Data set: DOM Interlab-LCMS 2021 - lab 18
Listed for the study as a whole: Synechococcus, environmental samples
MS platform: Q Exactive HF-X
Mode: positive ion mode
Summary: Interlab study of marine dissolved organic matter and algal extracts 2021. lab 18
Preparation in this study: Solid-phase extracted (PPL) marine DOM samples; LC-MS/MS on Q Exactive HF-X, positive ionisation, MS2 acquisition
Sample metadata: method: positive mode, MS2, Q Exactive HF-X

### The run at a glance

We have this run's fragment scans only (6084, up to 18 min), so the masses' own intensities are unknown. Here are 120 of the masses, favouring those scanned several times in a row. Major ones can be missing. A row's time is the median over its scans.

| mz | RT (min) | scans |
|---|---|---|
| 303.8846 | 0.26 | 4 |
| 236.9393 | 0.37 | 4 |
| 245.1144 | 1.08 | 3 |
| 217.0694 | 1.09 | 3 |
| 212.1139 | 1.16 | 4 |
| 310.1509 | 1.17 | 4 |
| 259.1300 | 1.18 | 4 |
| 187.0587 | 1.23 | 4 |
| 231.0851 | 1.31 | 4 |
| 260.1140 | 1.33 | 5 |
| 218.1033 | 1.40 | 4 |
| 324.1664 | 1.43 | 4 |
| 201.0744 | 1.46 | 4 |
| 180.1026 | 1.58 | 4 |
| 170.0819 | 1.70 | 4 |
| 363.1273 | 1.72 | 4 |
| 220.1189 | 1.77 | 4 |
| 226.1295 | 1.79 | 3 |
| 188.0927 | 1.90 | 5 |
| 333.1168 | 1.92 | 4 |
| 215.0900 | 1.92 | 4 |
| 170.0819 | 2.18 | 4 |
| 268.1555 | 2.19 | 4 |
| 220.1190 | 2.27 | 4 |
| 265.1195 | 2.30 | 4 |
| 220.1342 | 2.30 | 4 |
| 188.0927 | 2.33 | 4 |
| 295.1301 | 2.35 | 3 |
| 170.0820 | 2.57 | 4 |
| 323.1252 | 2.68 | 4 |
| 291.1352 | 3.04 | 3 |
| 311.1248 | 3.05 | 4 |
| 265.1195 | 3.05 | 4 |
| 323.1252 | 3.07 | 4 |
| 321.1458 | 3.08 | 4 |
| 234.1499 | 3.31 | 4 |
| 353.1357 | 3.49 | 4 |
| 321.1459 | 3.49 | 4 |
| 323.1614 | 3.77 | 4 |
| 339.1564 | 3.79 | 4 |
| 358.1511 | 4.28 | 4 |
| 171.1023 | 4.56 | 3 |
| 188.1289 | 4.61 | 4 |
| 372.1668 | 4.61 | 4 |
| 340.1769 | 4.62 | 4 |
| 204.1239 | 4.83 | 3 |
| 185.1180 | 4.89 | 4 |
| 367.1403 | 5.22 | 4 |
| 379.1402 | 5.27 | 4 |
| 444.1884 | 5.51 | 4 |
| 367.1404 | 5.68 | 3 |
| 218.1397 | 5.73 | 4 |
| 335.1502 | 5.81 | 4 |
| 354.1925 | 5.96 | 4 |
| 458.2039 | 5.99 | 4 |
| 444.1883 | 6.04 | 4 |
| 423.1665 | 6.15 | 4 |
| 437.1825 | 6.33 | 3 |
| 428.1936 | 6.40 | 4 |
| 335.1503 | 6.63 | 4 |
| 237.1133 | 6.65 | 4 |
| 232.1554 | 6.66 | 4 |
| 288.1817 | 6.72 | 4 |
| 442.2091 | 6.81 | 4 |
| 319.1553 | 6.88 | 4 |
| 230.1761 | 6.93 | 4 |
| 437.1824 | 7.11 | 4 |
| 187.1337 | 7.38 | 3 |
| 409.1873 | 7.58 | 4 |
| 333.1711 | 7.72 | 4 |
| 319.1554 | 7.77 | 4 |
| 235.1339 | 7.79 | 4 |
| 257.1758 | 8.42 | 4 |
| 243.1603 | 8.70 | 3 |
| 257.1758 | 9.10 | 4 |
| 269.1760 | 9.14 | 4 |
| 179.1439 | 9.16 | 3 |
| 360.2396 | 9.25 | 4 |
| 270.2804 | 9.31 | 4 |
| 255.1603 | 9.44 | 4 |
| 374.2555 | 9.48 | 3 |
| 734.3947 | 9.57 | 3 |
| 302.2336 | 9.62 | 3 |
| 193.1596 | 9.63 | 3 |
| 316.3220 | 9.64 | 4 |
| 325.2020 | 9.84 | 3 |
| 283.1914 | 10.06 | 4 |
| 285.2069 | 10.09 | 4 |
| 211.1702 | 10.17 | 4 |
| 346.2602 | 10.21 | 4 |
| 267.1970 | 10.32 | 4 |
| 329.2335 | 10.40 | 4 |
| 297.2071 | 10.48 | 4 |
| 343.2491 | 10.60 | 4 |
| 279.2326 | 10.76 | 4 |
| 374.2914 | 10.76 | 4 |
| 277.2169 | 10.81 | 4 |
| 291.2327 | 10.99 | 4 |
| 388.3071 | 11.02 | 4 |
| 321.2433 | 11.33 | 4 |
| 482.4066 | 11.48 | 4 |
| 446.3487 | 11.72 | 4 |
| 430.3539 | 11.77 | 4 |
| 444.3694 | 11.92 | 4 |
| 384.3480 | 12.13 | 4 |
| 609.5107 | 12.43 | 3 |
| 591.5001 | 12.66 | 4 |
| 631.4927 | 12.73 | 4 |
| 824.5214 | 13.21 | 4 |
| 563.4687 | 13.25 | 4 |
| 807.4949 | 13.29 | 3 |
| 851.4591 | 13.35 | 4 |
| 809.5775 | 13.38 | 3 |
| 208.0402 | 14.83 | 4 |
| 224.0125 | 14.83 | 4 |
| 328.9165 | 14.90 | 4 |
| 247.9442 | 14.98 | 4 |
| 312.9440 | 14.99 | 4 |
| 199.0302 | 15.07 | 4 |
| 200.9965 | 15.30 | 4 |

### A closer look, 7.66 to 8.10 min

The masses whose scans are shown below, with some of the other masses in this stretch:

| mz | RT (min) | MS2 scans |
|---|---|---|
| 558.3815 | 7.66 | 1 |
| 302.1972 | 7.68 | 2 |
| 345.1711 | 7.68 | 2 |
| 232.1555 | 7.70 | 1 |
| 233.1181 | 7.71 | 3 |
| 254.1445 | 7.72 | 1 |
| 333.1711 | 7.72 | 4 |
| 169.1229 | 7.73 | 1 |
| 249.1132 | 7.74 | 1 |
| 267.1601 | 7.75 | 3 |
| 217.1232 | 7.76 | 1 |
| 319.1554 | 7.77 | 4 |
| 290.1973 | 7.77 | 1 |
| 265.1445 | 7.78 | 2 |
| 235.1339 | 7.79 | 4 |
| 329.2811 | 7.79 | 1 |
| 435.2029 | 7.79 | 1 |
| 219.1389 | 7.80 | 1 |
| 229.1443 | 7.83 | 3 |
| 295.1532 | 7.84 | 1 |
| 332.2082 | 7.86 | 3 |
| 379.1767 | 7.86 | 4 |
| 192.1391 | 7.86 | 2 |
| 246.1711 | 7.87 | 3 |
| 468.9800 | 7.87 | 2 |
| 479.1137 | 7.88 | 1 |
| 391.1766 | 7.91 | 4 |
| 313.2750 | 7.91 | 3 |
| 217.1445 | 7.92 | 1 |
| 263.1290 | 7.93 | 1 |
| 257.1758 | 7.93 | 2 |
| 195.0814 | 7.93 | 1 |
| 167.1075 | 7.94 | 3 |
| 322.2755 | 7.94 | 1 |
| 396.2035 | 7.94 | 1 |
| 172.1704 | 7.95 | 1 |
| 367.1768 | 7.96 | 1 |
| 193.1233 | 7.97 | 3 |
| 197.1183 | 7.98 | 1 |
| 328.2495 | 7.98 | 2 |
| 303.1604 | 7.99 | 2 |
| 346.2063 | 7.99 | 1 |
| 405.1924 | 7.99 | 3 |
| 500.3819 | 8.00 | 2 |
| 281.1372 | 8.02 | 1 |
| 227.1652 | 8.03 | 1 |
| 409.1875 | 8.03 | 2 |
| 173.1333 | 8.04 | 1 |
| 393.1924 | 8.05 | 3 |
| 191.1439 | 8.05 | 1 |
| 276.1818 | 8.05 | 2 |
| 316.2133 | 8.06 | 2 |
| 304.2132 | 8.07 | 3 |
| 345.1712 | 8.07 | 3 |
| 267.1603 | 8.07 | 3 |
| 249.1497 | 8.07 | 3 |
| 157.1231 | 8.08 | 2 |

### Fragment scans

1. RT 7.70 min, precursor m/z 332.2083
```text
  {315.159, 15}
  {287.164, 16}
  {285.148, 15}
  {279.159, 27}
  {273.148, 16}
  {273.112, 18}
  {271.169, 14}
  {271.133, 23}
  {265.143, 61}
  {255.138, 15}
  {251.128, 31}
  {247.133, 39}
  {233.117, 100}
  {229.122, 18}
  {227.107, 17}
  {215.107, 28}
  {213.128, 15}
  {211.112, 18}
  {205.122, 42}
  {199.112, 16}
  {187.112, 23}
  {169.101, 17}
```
Likely formula C16H26O6 ([M+NH4]+, ion C16H30NO6+). (p = 0.97).
Assigned peaks:
  169.101: C13H13+
  187.112: C13H15O+
  199.112: C14H15O+
  205.122: C13H17O2+
  213.128: C15H17O+
  215.107: C14H15O2+
  229.122: C15H17O2+
  233.117: C14H17O3+
  247.133: C15H19O3+
  251.128: C14H19O4+
  265.143: C15H21O4+
  279.159: C16H23O4+ (loss of 2 H2O + NH3)

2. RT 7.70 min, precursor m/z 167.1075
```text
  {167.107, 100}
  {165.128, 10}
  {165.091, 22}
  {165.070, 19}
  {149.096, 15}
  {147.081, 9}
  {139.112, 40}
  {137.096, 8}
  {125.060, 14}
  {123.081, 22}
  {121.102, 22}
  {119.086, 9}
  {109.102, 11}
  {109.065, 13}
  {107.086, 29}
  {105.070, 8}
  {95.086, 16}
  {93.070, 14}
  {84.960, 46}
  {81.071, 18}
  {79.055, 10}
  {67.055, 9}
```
Ion formula C10H15O2+; adduct and structure open. (p = 1.00).
Assigned peaks:
  67.055: C5H7+
  79.055: C6H7+ (loss of C4H8O2)
  81.071: C6H9+ (loss of C4H6O2)
  93.070: C7H9+ (loss of C3H6O2)
  95.086: C7H11+ (loss of C3H4O2)
  105.070: C8H9+ (loss of C2H6O2)
  107.086: C8H11+ (loss of C2H4O2)
  109.065: C7H9O+ (loss of C3H6O)
  109.102: C8H13+ (loss of C2H2O2)
  119.086: C9H11+ (loss of CH4O2)
  121.102: C9H13+ (loss of CH2O2)
  123.081: C8H11O+ (loss of C2H4O)
  125.060: C7H9O2+ (loss of C3H6)
  137.096: C9H13O+ (loss of CH2O)
  139.112: C9H15O+ (loss of CO)
  149.096: C10H13O+ (loss of H2O)
  167.107: C10H15O2+ (precursor)

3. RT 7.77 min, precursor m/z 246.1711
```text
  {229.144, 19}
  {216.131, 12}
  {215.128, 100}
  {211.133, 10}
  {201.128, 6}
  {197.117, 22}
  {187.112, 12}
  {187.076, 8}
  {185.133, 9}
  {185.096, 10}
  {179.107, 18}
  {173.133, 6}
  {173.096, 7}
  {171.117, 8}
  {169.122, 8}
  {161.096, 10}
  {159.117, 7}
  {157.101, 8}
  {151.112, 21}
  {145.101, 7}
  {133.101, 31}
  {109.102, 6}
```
Likely formula C12H20O4 ([M+NH4]+, ion C12H24NO4+). (p = 1.00).
Assigned peaks:
  109.102: C8H13+
  133.101: C10H13+
  145.101: C11H13+
  151.112: C10H15O+
  157.101: C12H13+
  161.096: C11H13O+
  169.122: C10H17O2+ (loss of C2H7NO2)
  179.107: C11H15O2+
  197.117: C11H17O3+
  211.133: C12H19O3+ (loss of H2O + NH3)
  215.128: C11H19O4+ (loss of CH5N)
  229.144: C12H21O4+ (loss of NH3)

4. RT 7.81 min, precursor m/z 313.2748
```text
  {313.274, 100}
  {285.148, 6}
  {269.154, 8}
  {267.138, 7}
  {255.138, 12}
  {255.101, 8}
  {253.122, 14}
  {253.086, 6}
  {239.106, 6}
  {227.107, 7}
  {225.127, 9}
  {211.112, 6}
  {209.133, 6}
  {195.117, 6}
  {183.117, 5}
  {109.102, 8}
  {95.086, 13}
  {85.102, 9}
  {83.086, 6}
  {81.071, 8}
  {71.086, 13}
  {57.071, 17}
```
Ion formula C19H37O3+; adduct and structure open.

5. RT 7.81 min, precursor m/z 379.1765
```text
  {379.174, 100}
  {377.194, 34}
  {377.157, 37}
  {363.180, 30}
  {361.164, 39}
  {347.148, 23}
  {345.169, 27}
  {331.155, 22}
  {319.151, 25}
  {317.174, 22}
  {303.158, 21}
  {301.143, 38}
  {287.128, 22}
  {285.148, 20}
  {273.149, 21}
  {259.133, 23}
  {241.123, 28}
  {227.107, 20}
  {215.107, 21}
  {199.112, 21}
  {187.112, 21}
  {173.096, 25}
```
Likely formula C20H26O7 ([M+H]+, ion C20H27O7+). (p = 0.95).
Assigned peaks:
  173.096: C12H13O+
  187.112: C13H15O+
  199.112: C14H15O+
  215.107: C14H15O2+
  227.107: C15H15O2+
  241.123: C16H17O2+
  259.133: C16H19O3+
  273.149: C17H21O3+
  285.148: C18H21O3+ (loss of C2H6O4)
  287.128: C17H19O4+ (loss of C3H8O3)
  301.143: C18H21O4+ (loss of C2H6O3)
  317.174: C19H25O4+ (loss of CH2O3)
  331.155: C19H23O5+ (loss of CH4O2)
  361.164: C20H25O6+ (loss of H2O)
  379.174: C20H27O7+ (precursor)

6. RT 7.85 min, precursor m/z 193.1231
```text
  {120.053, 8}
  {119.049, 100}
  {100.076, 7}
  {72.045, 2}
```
Ion formula C12H17O2+; adduct and structure open. This scan alone may not settle the call. (p = 0.98).
Assigned peaks:
  119.049: C8H7O+ (loss of C4H10O)

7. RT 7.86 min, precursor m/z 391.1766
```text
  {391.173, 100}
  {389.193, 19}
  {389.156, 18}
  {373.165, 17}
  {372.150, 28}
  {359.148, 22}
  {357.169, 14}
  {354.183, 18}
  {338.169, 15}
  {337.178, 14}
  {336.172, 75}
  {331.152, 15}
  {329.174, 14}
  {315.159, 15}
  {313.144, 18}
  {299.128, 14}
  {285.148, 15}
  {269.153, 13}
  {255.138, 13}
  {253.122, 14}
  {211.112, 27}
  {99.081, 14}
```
Mass differences fit H2O to 373.165, C6H12O6 to 211.112. Fragments with one fitting formula: 99.081 C6H11O+. No formula scored well. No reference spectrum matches.

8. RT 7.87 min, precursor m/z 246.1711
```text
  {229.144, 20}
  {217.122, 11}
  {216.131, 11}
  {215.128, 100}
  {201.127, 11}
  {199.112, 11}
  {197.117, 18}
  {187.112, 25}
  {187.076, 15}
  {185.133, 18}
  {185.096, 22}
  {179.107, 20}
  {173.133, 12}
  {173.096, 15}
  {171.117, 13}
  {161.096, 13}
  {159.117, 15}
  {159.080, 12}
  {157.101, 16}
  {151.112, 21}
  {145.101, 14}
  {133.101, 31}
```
Likely formula C12H20O4 ([M+NH4]+, ion C12H24NO4+). (p = 0.99).
Assigned peaks:
  133.101: C10H13+
  145.101: C11H13+
  151.112: C10H15O+
  157.101: C12H13+
  161.096: C11H13O+
  179.107: C11H15O2+
  197.117: C11H17O3+
  215.128: C11H19O4+ (loss of CH5N)
  229.144: C12H21O4+ (loss of NH3)

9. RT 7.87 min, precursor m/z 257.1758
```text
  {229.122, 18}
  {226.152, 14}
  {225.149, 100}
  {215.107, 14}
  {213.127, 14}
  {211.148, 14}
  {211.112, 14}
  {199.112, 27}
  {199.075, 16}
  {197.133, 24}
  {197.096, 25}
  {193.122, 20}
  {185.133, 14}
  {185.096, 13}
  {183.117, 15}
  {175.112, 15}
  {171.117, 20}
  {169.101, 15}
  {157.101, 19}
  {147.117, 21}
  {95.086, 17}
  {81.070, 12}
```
Tentative composition C14H25O4+. (p = 0.52).
Assigned peaks:
  81.070: C6H9+
  95.086: C7H11+
  147.117: C11H15+
  157.101: C12H13+
  169.101: C13H13+
  171.117: C13H15+
  175.112: C12H15O+
  185.133: C14H17+
  193.122: C12H17O2+
  225.149: C13H21O3+ (loss of CH4O)

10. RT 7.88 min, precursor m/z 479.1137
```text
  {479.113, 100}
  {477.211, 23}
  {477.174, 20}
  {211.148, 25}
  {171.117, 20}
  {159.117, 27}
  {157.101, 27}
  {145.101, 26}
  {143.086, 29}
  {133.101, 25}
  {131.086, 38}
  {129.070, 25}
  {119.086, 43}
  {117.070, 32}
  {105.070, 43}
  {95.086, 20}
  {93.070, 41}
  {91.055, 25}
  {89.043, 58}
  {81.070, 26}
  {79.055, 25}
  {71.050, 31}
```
Fragments with one fitting formula: 171.117 C13H15+, 159.117 C12H15+, 157.101 C12H13+, 145.101 C11H13+, 143.086 C11H11+, 133.101 C10H13+, 131.086 C10H11+, 129.070 C10H9+, 119.086 C9H11+, 117.070 C9H9+, 105.070 C8H9+, 95.086 C7H11+, 93.070 C7H9+, 91.055 C7H7+, 81.070 C6H9+, 79.055 C6H7+, 71.050 C4H7O+. Commonly read as 91.055 (benzyl or tropylium), though other structures fit. Formula candidates: C21H23N2O9S+ 0.24. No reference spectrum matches.

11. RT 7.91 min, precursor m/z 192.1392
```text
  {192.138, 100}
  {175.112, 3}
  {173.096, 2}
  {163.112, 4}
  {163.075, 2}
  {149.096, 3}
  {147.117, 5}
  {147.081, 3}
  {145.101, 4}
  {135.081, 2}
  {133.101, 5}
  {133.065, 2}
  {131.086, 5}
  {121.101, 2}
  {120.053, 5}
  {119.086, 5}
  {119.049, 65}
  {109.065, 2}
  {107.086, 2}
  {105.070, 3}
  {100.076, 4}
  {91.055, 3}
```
[M+H]+ of C12H17NO. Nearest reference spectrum DEET, CCN(CC)C(=O)c1cccc(C)c1; the fit is partial, so an isomer is as likely.
Assigned peaks:
  91.055: C7H7+
  100.076: C5H10NO+ (loss of C7H8)
  109.065: C7H9O+ (loss of C5H9N)
  119.049: C8H7O+ (loss of C4H11N)
  192.138: C12H18NO+ (precursor)

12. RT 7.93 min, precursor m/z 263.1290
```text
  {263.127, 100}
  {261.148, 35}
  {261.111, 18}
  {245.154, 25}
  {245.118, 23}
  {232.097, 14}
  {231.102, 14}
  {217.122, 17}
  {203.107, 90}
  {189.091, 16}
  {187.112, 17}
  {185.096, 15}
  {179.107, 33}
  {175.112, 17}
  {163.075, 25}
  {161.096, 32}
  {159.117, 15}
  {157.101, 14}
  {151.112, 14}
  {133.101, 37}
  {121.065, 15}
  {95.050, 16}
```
Likely formula C15H18O4 ([M+H]+, ion C15H19O4+). (p = 0.83).
Assigned peaks:
  95.050: C6H7O+
  121.065: C8H9O+
  133.101: C10H13+
  151.112: C10H15O+
  157.101: C12H13+
  159.117: C12H15+
  161.096: C11H13O+
  163.075: C10H11O2+
  175.112: C12H15O+ (loss of C3H4O3)
  179.107: C11H15O2+ (loss of C4H4O2)
  185.096: C13H13O+ (loss of C2H6O3)
  187.112: C13H15O+ (loss of C2H4O3)
  189.091: C12H13O2+ (loss of C3H6O2)
  203.107: C13H15O2+ (loss of C2H4O2)
  217.122: C14H17O2+ (loss of CH2O2)
  231.102: C14H15O3+ (loss of CH4O)
  245.118: C15H17O3+ (loss of H2O)
  263.127: C15H19O4+ (precursor)

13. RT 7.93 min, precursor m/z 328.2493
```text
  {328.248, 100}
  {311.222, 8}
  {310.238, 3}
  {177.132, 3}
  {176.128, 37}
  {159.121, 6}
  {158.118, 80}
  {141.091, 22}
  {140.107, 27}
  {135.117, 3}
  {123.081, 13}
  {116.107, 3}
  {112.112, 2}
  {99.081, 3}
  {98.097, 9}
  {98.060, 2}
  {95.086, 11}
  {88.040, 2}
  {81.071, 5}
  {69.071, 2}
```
Level 3: C18H33NO4 | [M+H]+ | CC(C)CC1NC(=O)CCCCCCCC(C)OC(=O)CC1O or isomer.
Assigned peaks:
  112.112: C7H14N+
  116.107: C6H14NO+
  123.081: C8H11O+
  135.117: C10H15+
  140.107: C8H14NO+
  158.118: C8H16NO2+
  176.128: C8H18NO3+
  310.238: C18H32NO3+ (loss of H2O)
  328.248: C18H34NO4+ (precursor)

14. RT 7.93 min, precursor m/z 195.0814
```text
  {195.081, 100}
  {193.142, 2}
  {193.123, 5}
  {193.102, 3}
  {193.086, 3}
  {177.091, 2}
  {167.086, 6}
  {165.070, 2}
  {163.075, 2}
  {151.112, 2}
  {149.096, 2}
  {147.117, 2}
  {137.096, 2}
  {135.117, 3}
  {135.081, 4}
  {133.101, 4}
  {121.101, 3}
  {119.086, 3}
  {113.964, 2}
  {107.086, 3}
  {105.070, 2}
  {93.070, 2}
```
Tentative composition C14H11O+. This spectrum alone may not be enough to confirm it.

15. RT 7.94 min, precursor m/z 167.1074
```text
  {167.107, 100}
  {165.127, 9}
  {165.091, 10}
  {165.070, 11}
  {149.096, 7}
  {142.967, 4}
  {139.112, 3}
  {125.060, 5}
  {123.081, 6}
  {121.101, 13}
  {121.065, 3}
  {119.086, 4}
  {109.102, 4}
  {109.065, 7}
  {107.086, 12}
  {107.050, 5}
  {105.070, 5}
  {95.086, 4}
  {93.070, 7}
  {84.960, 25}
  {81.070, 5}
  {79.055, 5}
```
Ion formula C10H15O2+; adduct and structure open. (p = 1.00).
Assigned peaks:
  79.055: C6H7+ (loss of C4H8O2)
  81.070: C6H9+ (loss of C4H6O2)
  93.070: C7H9+ (loss of C3H6O2)
  95.086: C7H11+ (loss of C3H4O2)
  105.070: C8H9+ (loss of C2H6O2)
  107.050: C7H7O+ (loss of C3H8O)
  107.086: C8H11+ (loss of C2H4O2)
  109.065: C7H9O+ (loss of C3H6O)
  109.102: C8H13+ (loss of C2H2O2)
  119.086: C9H11+ (loss of CH4O2)
  121.065: C8H9O+ (loss of C2H6O)
  121.101: C9H13+ (loss of CH2O2)
  123.081: C8H11O+ (loss of C2H4O)
  125.060: C7H9O2+ (loss of C3H6)
  139.112: C9H15O+ (loss of CO)
  149.096: C10H13O+ (loss of H2O)
  167.107: C10H15O2+ (precursor)

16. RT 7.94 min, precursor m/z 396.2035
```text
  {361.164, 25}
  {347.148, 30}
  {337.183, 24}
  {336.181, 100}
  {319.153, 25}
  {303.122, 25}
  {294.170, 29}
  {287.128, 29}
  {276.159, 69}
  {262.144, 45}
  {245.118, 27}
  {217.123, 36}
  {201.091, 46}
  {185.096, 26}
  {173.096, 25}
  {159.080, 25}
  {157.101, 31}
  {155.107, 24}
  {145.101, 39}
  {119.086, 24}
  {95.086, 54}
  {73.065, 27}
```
Tentative composition C20H30NO7+. Another ion of the same compound would help confirm this. (p = 0.83).
Assigned peaks:
  73.065: C4H9O+
  95.086: C7H11+
  119.086: C9H11+
  145.101: C11H13+
  155.107: C9H15O2+
  157.101: C12H13+
  159.080: C11H11O+
  173.096: C12H13O+
  185.096: C13H13O+
  201.091: C13H13O2+
  217.123: C14H17O2+
  245.118: C15H17O3+
  262.144: C15H20NO3+
  276.159: C16H22NO3+
  287.128: C17H19O4+
  294.170: C16H24NO4+
  303.122: C17H19O5+
  336.181: C18H26NO5+ (loss of C2H4O2)
  347.148: C19H23O6+
  361.164: C20H25O6+ (loss of H2O + NH3)

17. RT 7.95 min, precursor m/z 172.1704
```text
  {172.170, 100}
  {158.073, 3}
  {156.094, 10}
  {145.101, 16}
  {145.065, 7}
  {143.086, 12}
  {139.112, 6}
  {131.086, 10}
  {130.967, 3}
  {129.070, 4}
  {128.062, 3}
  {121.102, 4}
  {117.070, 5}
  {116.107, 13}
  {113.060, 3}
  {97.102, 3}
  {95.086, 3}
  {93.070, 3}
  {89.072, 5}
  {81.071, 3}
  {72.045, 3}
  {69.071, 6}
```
Likely formula C10H21NO ([M+H]+, ion C10H22NO+).

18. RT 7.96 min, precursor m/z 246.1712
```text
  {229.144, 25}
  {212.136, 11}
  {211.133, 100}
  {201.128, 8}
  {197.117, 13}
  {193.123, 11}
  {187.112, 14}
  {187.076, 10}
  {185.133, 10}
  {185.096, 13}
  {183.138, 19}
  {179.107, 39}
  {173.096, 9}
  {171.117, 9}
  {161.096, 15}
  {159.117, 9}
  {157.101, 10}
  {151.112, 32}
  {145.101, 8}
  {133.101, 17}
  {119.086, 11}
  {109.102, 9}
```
Likely formula C12H20O4 ([M+NH4]+, ion C12H24NO4+). (p = 0.99).
Assigned peaks:
  109.102: C8H13+
  119.086: C9H11+
  133.101: C10H13+
  145.101: C11H13+
  151.112: C10H15O+
  157.101: C12H13+
  161.096: C11H13O+
  179.107: C11H15O2+
  183.138: C11H19O2+ (loss of CH5NO2)
  193.123: C12H17O2+ (loss of 2 H2O + NH3)
  197.117: C11H17O3+
  211.133: C12H19O3+ (loss of H2O + NH3)
  229.144: C12H21O4+ (loss of NH3)

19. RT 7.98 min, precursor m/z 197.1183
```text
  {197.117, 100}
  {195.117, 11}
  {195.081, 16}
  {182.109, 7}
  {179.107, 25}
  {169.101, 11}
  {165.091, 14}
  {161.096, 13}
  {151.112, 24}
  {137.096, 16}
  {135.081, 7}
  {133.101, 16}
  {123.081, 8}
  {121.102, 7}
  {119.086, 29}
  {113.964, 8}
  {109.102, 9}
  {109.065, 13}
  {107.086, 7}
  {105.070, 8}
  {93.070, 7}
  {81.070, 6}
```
Ion formula C11H17O3+; adduct and structure open. (p = 1.00).
Assigned peaks:
  81.070: C6H9+
  93.070: C7H9+
  105.070: C8H9+ (loss of C3H8O3)
  107.086: C8H11+ (loss of C3H6O3)
  109.065: C7H9O+ (loss of C4H8O2)
  109.102: C8H13+ (loss of C3H4O3)
  119.086: C9H11+ (loss of C2H6O3)
  121.102: C9H13+ (loss of C2H4O3)
  123.081: C8H11O+ (loss of C3H6O2)
  133.101: C10H13+ (loss of CH2O2 + H2O)
  135.081: C9H11O+ (loss of C2H6O2)
  137.096: C9H13O+ (loss of C2H4O2)
  151.112: C10H15O+ (loss of CH2O2)
  161.096: C11H13O+ (loss of 2 H2O)
  165.091: C10H13O2+ (loss of CH4O)
  179.107: C11H15O2+ (loss of H2O)
  197.117: C11H17O3+ (precursor)

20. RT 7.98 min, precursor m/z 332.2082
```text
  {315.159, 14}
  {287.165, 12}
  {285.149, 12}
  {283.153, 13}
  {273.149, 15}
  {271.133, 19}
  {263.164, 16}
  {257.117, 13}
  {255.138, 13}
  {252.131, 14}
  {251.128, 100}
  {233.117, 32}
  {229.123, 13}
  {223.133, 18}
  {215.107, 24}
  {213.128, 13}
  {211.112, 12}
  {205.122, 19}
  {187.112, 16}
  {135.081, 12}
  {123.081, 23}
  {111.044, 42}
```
Likely formula C16H26O6 ([M+NH4]+, ion C16H30NO6+). (p = 0.98).
Assigned peaks:
  111.044: C6H7O2+
  123.081: C8H11O+
  135.081: C9H11O+
  187.112: C13H15O+
  205.122: C13H17O2+
  213.128: C15H17O+
  215.107: C14H15O2+
  223.133: C13H19O3+
  229.123: C15H17O2+
  233.117: C14H17O3+
  251.128: C14H19O4+

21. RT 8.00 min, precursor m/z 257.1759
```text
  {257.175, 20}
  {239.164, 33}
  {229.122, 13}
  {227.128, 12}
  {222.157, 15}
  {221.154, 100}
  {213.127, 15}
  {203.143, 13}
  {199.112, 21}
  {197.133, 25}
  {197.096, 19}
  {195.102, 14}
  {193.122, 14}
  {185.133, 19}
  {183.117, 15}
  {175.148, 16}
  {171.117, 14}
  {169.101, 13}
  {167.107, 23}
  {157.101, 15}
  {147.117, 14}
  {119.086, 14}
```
Likely formula C14H24O4 ([M+H]+, ion C14H25O4+). (p = 0.82).
Assigned peaks:
  119.086: C9H11+
  147.117: C11H15+
  157.101: C12H13+
  167.107: C10H15O2+ (loss of C4H10O2)
  169.101: C13H13+
  171.117: C13H15+
  175.148: C13H19+
  185.133: C14H17+
  193.122: C12H17O2+
  195.102: C11H15O3+
  203.143: C14H19O+ (loss of 3 H2O)
  221.154: C14H21O2+ (loss of 2 H2O)
  227.128: C12H19O4+ (loss of C2H6)
  239.164: C14H23O3+ (loss of H2O)
  257.175: C14H25O4+ (precursor)

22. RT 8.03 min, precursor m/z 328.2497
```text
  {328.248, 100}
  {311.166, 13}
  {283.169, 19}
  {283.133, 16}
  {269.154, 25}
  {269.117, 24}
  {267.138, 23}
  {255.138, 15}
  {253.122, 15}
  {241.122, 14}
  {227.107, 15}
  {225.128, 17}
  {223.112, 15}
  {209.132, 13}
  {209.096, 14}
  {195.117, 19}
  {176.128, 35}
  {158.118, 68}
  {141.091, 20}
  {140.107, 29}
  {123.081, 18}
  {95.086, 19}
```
Ion formula C18H34NO4+; adduct and structure open.

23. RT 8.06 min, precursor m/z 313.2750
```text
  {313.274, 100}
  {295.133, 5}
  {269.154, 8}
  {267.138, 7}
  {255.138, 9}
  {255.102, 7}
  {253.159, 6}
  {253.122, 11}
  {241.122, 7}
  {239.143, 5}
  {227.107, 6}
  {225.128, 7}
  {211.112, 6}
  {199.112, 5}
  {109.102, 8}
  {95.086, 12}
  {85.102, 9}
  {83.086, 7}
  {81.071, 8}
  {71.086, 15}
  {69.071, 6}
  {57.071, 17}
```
Tentatively the lipid MG 16:0 (C19H38O4, [M+H-H2O]+).

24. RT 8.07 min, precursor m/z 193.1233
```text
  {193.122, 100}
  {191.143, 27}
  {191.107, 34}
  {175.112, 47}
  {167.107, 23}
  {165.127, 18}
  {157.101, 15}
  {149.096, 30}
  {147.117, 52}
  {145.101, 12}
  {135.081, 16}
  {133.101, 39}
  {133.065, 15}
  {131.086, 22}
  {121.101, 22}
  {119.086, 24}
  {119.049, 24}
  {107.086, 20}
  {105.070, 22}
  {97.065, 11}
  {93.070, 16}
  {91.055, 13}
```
Ion formula C12H17O2+; adduct and structure open. (p = 0.99).
Assigned peaks:
  91.055: C7H7+
  93.070: C7H9+
  97.065: C6H9O+ (loss of C6H8O)
  105.070: C8H9+ (loss of C4H8O2)
  107.086: C8H11+ (loss of C4H6O2)
  119.049: C8H7O+ (loss of C4H10O)
  119.086: C9H11+ (loss of C3H6O2)
  121.101: C9H13+ (loss of C3H4O2)
  131.086: C10H11+ (loss of C2H6O2)
  133.065: C9H9O+ (loss of C3H8O)
  133.101: C10H13+ (loss of C2H4O2)
  135.081: C9H11O+ (loss of C3H6O)
  145.101: C11H13+ (loss of CH4O2)
  147.117: C11H15+ (loss of CH2O2)
  149.096: C10H13O+ (loss of C2H4O)
  157.101: C12H13+ (loss of 2 H2O)
  165.127: C11H17O+ (loss of CO)
  167.107: C10H15O2+ (loss of C2H2)
  175.112: C12H15O+ (loss of H2O)
  193.122: C12H17O2+ (precursor)

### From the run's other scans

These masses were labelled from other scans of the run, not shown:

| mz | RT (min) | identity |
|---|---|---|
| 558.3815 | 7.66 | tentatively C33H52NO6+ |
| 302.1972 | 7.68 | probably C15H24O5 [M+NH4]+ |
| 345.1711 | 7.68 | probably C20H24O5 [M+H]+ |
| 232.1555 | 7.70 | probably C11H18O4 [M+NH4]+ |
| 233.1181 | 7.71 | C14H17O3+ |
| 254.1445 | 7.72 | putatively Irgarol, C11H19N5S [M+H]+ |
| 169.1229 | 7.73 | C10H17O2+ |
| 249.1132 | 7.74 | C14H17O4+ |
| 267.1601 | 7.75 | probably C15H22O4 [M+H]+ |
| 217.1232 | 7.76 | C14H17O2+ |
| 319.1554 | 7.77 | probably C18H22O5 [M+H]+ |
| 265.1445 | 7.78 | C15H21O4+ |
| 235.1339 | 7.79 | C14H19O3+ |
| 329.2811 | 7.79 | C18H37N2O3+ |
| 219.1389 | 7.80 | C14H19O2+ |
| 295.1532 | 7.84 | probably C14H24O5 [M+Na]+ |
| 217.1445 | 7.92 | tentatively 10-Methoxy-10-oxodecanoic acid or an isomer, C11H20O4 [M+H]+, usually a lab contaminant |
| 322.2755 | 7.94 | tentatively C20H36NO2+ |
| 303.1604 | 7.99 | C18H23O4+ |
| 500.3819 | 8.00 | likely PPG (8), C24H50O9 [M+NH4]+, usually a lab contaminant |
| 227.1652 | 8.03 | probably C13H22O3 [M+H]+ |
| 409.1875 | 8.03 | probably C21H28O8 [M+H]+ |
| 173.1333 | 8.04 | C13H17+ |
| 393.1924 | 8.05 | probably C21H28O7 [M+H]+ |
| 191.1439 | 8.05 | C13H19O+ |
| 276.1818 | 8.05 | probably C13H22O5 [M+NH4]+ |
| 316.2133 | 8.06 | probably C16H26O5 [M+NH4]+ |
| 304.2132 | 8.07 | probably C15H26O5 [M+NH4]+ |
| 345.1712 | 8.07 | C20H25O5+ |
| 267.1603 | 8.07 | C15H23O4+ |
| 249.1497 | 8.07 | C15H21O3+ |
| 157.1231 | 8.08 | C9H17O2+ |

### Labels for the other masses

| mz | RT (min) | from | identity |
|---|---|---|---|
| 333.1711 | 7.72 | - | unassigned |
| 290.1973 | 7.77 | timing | probably [M+NH4]+ of the molecule that gives 295.1532 (C14H24O5) |
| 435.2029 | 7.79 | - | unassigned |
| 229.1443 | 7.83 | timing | probably [M+H]+ of the molecule that gives 246.1711 (C12H20O4) |
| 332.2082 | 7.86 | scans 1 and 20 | probably C16H26O6 [M+NH4]+ |
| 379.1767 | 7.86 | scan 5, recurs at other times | probably C20H26O7 [M+H]+ (perhaps background, or a peak's tail) |
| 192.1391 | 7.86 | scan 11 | tentatively DEET or an isomer, C12H17NO [M+H]+ |
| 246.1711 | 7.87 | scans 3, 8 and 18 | probably C12H20O4 [M+NH4]+ |
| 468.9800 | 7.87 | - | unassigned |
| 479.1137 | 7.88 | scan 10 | unassigned |
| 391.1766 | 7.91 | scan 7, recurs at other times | unassigned (perhaps background, or a peak's tail) |
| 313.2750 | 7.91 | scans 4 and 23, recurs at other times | tentatively MG 16:0, C19H38O4 [M+H-H2O]+ (perhaps background, or a peak's tail) |
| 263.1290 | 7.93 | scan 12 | probably C15H18O4 [M+H]+ |
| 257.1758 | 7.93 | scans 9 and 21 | probably C14H24O4 [M+H]+ |
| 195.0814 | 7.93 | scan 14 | tentatively C14H11O+ |
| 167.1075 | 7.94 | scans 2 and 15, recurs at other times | C10H15O2+ (perhaps background, or a peak's tail) |
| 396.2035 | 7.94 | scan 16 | tentatively C20H30NO7+ |
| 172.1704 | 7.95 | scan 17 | probably C10H21NO [M+H]+ |
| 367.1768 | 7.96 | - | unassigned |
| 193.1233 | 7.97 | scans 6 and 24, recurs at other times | probably C12H17O2+ (perhaps background, or a peak's tail) |
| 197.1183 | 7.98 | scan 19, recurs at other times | C11H17O3+ (perhaps background, or a peak's tail) |
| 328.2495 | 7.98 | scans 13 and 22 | tentatively CC(C)CC1NC(=O)CCCCCCCC(C)OC(=O)CC1O or an isomer, C18H33NO4 [M+H]+ |
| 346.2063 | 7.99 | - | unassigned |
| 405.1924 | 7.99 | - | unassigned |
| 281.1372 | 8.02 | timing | probably [M+Na]+ of the molecule that gives 276.1818 (C13H22O5) |

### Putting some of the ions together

- At 7.84 min, 2 masses probably come from one molecule, C14H24O5: 295.1532 [M+Na]+ and 290.1973 [M+NH4]+.
- At 7.87 min, 2 masses probably come from one molecule, C12H20O4: 246.1711 [M+NH4]+ and 229.1443 [M+H]+.
- At 8.05 min, 2 masses probably come from one molecule, C13H22O5: 276.1818 [M+NH4]+ and 281.1372 [M+Na]+.